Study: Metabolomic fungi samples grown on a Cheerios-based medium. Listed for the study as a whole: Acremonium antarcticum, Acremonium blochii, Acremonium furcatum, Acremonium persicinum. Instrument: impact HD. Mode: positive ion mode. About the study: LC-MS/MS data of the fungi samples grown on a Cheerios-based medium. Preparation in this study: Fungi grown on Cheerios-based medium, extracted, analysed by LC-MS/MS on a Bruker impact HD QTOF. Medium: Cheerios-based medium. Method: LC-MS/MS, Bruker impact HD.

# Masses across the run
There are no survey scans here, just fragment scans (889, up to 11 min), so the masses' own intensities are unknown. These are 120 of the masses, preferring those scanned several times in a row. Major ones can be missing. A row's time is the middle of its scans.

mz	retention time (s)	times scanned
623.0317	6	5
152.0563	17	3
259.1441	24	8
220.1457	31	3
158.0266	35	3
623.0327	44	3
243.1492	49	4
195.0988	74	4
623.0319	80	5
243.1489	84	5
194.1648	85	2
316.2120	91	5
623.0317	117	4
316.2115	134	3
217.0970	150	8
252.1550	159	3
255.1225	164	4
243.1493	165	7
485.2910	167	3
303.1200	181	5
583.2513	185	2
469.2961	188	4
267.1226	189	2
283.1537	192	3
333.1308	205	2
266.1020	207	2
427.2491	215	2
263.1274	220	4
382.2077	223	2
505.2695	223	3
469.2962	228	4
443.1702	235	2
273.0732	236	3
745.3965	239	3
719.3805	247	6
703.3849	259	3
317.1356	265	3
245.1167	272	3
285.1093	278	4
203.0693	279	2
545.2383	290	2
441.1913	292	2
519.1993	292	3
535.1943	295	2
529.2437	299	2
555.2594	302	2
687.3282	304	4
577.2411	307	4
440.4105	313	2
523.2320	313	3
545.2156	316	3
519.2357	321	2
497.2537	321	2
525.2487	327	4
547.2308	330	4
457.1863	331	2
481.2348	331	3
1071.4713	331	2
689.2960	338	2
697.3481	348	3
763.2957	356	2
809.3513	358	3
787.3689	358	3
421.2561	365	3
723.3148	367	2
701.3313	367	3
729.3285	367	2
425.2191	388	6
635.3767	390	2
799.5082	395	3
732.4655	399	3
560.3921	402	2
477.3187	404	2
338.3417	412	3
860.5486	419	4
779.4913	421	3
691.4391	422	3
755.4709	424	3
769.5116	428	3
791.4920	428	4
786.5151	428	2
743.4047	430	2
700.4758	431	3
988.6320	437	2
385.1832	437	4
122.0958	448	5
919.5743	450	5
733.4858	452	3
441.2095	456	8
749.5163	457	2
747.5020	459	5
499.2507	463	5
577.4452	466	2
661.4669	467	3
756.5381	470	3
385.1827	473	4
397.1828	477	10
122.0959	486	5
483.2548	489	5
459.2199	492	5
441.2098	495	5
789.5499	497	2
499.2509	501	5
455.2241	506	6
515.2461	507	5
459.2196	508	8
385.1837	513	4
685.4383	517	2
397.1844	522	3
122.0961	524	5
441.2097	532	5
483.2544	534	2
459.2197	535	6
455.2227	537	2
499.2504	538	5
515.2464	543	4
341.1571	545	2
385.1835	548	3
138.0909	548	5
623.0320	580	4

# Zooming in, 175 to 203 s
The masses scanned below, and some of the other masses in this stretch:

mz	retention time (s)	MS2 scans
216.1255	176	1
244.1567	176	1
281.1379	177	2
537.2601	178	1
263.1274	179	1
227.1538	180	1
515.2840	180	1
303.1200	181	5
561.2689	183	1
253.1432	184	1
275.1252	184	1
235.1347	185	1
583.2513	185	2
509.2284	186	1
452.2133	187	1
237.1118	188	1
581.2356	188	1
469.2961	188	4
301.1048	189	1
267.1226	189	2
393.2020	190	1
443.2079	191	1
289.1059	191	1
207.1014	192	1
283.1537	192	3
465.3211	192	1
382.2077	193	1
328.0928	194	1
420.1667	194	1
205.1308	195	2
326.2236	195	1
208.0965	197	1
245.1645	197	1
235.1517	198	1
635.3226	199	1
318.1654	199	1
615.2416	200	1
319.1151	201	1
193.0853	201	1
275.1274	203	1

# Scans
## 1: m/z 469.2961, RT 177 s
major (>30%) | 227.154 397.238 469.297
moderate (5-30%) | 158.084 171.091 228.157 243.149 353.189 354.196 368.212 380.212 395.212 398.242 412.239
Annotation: C30H37N4O+; most likely C30H36N4O as [M+H]+. No structure assigned. (p = 0.76)

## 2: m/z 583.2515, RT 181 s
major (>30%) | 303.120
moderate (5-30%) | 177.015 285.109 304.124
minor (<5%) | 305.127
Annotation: The ion is C30H40NaO10+. (p = 0.98)

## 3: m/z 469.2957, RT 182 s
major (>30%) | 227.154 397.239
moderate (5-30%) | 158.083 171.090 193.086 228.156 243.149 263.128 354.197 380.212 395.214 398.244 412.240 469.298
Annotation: C30H37N4O+; most likely C30H36N4O as [M+H]+. No structure assigned. (p = 0.75)

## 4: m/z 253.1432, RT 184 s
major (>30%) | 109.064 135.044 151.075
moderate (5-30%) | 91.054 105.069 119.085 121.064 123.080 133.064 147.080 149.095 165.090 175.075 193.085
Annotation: Assigned product ions: 175.075 C11H11O2+, 165.090 C10H13O2+, 151.075 C9H11O2+, 147.080 C10H11O+, 135.044 C8H7O2+, 109.064 C7H9O+. The ion is C14H21O4+. (p = 1.00)

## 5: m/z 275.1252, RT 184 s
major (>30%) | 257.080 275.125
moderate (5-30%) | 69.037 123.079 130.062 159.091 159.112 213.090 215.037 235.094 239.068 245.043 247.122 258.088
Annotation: Ion formula probably C14H20NaO4+.

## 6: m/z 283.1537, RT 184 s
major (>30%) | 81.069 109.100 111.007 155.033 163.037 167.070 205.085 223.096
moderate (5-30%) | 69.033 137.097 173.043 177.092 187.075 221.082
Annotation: Fragment formulas: 205.085 C12H13O3+, 155.033 C7H7O4+, 109.100 C8H13+. C15H23O5+; most likely C15H22O5 as [M+H]+. No structure assigned. (p = 0.81).
Candidates for C15H22O5 [M+H]+, with the chance of each: 0.07 artemisinin, CC1CCC2C(C)C(=O)OC3OC4(C)CCC1C32OO4; 0.03 Citrinal B, CC1=C2C(C)C(C)OC23OC(C)C(C)OC3(O)CC1=O; 0.90 none of these

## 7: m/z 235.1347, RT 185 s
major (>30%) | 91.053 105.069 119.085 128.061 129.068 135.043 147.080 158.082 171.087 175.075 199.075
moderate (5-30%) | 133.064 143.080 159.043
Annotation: No confident match or formula.

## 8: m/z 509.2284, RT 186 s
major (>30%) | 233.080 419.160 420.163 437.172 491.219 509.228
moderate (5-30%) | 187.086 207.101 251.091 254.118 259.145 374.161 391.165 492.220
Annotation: Precursor loses H2O to 491.219. Ion formula probably C28H33N2O7+. (p = 0.60)

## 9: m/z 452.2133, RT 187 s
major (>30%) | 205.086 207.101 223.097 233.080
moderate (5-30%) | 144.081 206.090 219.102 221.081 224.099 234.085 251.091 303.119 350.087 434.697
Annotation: Low-mass fragments fit 144.081 C10H10N+.

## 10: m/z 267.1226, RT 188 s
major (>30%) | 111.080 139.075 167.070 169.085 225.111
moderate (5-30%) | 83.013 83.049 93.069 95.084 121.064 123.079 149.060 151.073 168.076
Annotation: Fragments: 169.085 C9H13O3+, 167.070 C9H11O3+, 139.075 C8H11O2+. C14H19O5+; most likely C14H18O5 as [M+H]+. No structure assigned. (p = 0.99). Class: Pyrans.
Candidates for C14H18O5 [M+H]+, with the chance of each: 0.15 CC(=O)C(C)C(=O)C(C)c1oc(=O)c(C)c(O)c1C (in silico); 0.85 none of these

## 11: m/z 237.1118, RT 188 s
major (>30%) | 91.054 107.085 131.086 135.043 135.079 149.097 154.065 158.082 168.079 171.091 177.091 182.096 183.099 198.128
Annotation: Precursor loses C2H4O2 to 177.091, C6H10O4 to 91.054. The ion is C13H17O4+. Some main peaks are unassigned, so the spectrum may be mixed.

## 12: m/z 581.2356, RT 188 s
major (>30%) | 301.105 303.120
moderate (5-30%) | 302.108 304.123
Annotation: Ion formula probably C30H38NaO10+. (p = 0.69)

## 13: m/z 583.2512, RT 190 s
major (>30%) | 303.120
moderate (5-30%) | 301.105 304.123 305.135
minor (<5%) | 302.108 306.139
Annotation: The ion is C30H40NaO10+. (p = 0.98)

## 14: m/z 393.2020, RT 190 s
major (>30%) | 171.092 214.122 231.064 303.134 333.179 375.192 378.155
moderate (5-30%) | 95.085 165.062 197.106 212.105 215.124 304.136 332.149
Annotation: Precursor loses H2O to 375.192, C2H4O2 to 333.179. Low-mass fragments fit 95.085 C7H11+.

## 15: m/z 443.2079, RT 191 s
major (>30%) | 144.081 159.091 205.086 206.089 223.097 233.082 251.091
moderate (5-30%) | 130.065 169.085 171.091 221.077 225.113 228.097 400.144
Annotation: Low-mass fragments fit 171.091 C11H11N2+, 159.091 C10H11N2+, 144.081 C10H10N+, 130.065 C9H8N+.

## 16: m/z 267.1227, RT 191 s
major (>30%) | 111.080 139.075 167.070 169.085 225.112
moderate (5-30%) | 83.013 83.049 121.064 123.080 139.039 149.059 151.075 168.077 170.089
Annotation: Fragment formulas: 225.112 C12H17O4+, 169.085 C9H13O3+, 167.070 C9H11O3+, 139.075 C8H11O2+. C14H19O5+; most likely C14H18O5 as [M+H]+. No structure assigned. (p = 0.99). Class: Pyrans.
Candidates for C14H18O5 [M+H]+, with the chance of each: 0.15 CC(=O)C(C)C(=O)C(C)c1oc(=O)c(C)c(O)c1C (in silico); 0.85 none of these

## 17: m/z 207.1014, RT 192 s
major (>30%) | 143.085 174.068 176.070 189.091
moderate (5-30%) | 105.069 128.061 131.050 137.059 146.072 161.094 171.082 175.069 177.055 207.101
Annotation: C12H15O3+; most likely C12H14O3 as [M+H]+. No structure assigned. (p = 0.93).
Candidates for C12H14O3 [M+H]+, with the chance of each: 0.09 7,8-dihydroxy-4,5-dimethyl-3,4-dihydro-2H-naphthalen-1-one, Cc1cc(O)c(O)c2c1C(C)CCC2=O; 0.03 Cc1c(O)cc(O)c2c1C(C)C(C)C2=O (in silico); 0.88 none of these

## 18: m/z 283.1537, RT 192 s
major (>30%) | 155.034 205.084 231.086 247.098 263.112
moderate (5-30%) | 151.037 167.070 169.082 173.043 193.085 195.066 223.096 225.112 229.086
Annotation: Fragment formulas: 225.112 C12H17O4+, 223.096 C12H15O4+, 167.070 C9H11O3+, 155.034 C7H7O4+. C15H23O5+; most likely C15H22O5 as [M+H]+. No structure assigned.

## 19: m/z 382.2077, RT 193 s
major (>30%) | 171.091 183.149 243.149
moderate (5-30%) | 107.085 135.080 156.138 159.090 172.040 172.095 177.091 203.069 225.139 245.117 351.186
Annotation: Low-mass fragments fit 171.091 C11H11N2+, 107.085 C8H11+. Tentative formulas, best first: C17H28N5O5+, score 0.14.

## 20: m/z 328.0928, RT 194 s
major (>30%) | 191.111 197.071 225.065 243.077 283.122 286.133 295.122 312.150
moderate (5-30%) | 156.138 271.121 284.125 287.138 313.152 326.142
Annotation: Ion formula probably C16H14N3O5+. Some main peaks are unassigned, so the spectrum may be mixed.

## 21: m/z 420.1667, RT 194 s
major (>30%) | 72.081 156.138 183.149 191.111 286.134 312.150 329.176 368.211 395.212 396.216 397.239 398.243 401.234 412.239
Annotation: Low-mass fragments fit 72.081 C4H10N+.

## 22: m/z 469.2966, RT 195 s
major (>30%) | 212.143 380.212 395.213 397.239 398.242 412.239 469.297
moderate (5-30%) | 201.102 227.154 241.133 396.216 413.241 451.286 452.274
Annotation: Precursor loses H2O to 451.286. Tentative formulas, best first: C30H37N4O+, score 0.62; C29H42ClN2O+, score 0.15. Top candidate: [M+H]+ of C30H36N4O.

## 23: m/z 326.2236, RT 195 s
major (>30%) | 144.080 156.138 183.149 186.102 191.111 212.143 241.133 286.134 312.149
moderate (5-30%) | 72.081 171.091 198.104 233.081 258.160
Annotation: Precursor loses C5H8 to 258.160. Low-mass fragments fit 171.091 C11H11N2+, 144.080 C10H10N+, 72.081 C4H10N+.

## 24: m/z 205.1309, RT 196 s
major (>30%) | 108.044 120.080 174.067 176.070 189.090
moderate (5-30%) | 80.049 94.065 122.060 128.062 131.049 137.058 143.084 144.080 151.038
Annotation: The ion is C10H18N2NaO+. Another ion of the same compound would help confirm this. Some main peaks are unassigned, so the spectrum may be mixed.

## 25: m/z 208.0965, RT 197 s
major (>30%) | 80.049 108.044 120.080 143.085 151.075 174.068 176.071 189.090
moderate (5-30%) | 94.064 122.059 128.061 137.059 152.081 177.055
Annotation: C11H14NO3+; most likely C11H13NO3 as [M+H]+. No structure assigned. (p = 0.85).
Candidates for C11H13NO3 [M+H]+, with the chance of each: 0.16 N-acetylphenylalanine, CC(=O)NC(Cc1ccccc1)C(=O)O; 0.84 none of these

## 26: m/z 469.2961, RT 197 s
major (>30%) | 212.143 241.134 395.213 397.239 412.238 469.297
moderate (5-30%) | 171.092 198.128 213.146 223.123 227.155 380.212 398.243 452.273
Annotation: Tentative formulas, best first: C30H37N4O+, score 0.76. Top candidate: [M+H]+ of C30H36N4O.

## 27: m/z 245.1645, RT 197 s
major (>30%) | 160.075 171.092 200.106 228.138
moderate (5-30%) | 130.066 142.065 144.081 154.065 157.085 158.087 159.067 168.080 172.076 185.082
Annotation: Fragments: 228.138 C15H18NO+, 200.106 C13H14NO+, 171.092 C11H11N2+, 168.080 C12H10N+, 160.075 C10H10NO+, 144.081 C10H10N+. Ion formula probably C15H21N2O+. (p = 0.71)

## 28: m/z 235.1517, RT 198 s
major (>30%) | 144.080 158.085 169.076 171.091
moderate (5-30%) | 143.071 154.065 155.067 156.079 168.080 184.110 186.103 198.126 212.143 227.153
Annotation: No annotation.

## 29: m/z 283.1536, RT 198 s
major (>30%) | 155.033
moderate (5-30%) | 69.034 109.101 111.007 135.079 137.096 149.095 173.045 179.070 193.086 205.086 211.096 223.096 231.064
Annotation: C15H23O5+; most likely C15H22O5 as [M+H]+. No structure assigned. (p = 0.96)

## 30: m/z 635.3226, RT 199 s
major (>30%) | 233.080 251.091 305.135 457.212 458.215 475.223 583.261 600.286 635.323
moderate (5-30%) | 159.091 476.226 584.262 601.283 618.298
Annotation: Precursor loses H2O + NH3 to 600.286. Low-mass fragments fit 159.091 C10H11N2+. Tentative formulas, best first: C38H43N4O5+, score 0.56. Top candidate: [M+H]+ of C38H42N4O5.

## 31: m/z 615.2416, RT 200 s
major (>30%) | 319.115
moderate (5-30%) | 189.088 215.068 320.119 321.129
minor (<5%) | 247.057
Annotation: Tentative formulas, best first: C30H40NaO12+, score 0.14.

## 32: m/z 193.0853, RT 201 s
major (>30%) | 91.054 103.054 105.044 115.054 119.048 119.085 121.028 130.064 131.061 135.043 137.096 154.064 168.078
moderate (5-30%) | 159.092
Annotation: The ion is C11H13O3+. (p = 0.99).
Candidates for C11H12O3 [M+H]+, with the chance of each: 0.24 Dehydrozingerone, COc1cc(C=CC(C)=O)ccc1O; 0.08 Ethyl 3-phenylglycidate, CCOC(=O)C1OC1c1ccccc1; 0.68 none of these

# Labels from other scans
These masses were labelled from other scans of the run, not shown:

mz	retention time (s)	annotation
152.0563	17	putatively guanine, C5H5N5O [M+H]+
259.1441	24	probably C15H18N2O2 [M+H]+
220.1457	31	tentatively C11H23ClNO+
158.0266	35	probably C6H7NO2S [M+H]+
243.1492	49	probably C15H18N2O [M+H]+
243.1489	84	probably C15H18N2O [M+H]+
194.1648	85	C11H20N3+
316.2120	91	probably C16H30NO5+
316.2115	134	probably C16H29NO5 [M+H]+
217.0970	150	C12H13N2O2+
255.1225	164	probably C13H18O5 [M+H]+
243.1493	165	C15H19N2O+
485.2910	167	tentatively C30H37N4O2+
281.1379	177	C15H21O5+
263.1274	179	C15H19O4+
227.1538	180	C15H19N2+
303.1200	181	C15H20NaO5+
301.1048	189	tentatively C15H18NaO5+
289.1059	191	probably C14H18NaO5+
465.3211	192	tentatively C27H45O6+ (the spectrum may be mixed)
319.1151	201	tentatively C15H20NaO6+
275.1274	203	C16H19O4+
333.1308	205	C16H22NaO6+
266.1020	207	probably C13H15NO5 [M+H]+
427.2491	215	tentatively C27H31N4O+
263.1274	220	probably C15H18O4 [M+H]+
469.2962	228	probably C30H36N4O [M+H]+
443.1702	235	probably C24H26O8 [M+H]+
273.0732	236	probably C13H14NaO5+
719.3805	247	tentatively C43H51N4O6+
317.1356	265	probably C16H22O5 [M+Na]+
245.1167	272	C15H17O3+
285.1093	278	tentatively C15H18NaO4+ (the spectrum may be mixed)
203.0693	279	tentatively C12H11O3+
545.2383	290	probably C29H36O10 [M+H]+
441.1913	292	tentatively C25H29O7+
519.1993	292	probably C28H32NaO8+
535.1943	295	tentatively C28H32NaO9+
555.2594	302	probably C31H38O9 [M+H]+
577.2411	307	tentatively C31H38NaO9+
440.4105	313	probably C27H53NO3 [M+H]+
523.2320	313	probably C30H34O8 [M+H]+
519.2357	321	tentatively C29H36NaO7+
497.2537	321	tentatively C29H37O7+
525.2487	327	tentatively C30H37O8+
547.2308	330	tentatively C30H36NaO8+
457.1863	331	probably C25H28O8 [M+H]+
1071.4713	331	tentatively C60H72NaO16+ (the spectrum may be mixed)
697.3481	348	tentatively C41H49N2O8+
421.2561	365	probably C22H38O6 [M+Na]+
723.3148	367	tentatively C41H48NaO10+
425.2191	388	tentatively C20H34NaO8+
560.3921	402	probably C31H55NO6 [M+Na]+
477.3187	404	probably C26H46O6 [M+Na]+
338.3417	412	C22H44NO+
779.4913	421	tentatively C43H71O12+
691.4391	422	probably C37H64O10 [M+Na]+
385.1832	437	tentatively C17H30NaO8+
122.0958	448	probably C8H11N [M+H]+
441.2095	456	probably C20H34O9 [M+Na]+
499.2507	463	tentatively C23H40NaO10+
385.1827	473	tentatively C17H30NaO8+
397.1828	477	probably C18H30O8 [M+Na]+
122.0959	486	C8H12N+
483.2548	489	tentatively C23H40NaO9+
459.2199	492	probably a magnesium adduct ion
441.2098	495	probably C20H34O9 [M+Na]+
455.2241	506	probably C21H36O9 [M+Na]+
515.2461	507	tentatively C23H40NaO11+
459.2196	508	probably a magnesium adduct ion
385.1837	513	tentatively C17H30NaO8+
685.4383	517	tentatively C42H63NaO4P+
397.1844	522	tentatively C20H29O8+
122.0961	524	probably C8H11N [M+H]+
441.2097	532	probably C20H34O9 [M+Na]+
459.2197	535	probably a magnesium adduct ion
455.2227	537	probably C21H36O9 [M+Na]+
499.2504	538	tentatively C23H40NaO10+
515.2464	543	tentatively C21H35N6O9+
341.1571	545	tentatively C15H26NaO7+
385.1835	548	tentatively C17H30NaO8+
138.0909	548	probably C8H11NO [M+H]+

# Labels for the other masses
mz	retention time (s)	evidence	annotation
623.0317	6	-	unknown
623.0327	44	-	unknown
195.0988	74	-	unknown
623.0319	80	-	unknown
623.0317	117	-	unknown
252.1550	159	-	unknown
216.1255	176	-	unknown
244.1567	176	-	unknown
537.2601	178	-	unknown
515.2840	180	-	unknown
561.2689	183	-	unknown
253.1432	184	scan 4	C14H21O4+
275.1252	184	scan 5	tentatively C14H20NaO4+
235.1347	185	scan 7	unknown
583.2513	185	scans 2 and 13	C30H40NaO10+
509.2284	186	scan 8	tentatively C28H33N2O7+
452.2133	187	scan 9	unknown
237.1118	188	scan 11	probably C13H17O4+ (the spectrum may be mixed)
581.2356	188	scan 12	tentatively C30H38NaO10+
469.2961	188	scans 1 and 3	probably C30H36N4O [M+H]+
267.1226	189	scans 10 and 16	probably C14H18O5 [M+H]+
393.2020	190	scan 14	unknown
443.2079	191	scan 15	unknown
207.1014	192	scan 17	probably C12H14O3 [M+H]+
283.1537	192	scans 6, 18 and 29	probably C15H22O5 [M+H]+
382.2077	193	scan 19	unknown
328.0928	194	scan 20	tentatively C16H14N3O5+ (the spectrum may be mixed)
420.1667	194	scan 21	unknown
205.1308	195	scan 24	probably C10H18N2NaO+ (the spectrum may be mixed)
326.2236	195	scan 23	unknown
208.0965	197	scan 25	probably C11H13NO3 [M+H]+
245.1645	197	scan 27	tentatively C15H21N2O+
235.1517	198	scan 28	unknown
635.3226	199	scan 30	unknown
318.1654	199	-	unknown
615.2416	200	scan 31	unknown
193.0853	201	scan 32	C11H13O3+
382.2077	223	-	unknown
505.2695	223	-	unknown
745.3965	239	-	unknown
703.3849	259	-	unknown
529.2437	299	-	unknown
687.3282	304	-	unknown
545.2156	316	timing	probably [M+Na]+ of the molecule that gives 523.2320 (C30H34O8)
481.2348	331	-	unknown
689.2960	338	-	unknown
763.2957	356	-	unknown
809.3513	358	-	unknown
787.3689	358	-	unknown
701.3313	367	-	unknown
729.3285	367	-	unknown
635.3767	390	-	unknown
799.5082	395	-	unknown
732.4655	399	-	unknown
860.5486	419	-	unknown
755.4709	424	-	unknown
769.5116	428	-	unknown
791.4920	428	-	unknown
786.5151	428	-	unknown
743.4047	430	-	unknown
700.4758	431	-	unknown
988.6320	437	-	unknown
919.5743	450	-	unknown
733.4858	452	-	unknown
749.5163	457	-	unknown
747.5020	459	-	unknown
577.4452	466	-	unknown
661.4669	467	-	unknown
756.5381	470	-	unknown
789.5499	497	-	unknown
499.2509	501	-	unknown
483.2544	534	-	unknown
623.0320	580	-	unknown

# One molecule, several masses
- At 313 s, 2 masses probably come from one molecule, C30H34O8: 523.2320 [M+H]+ and 545.2156 [M+Na]+.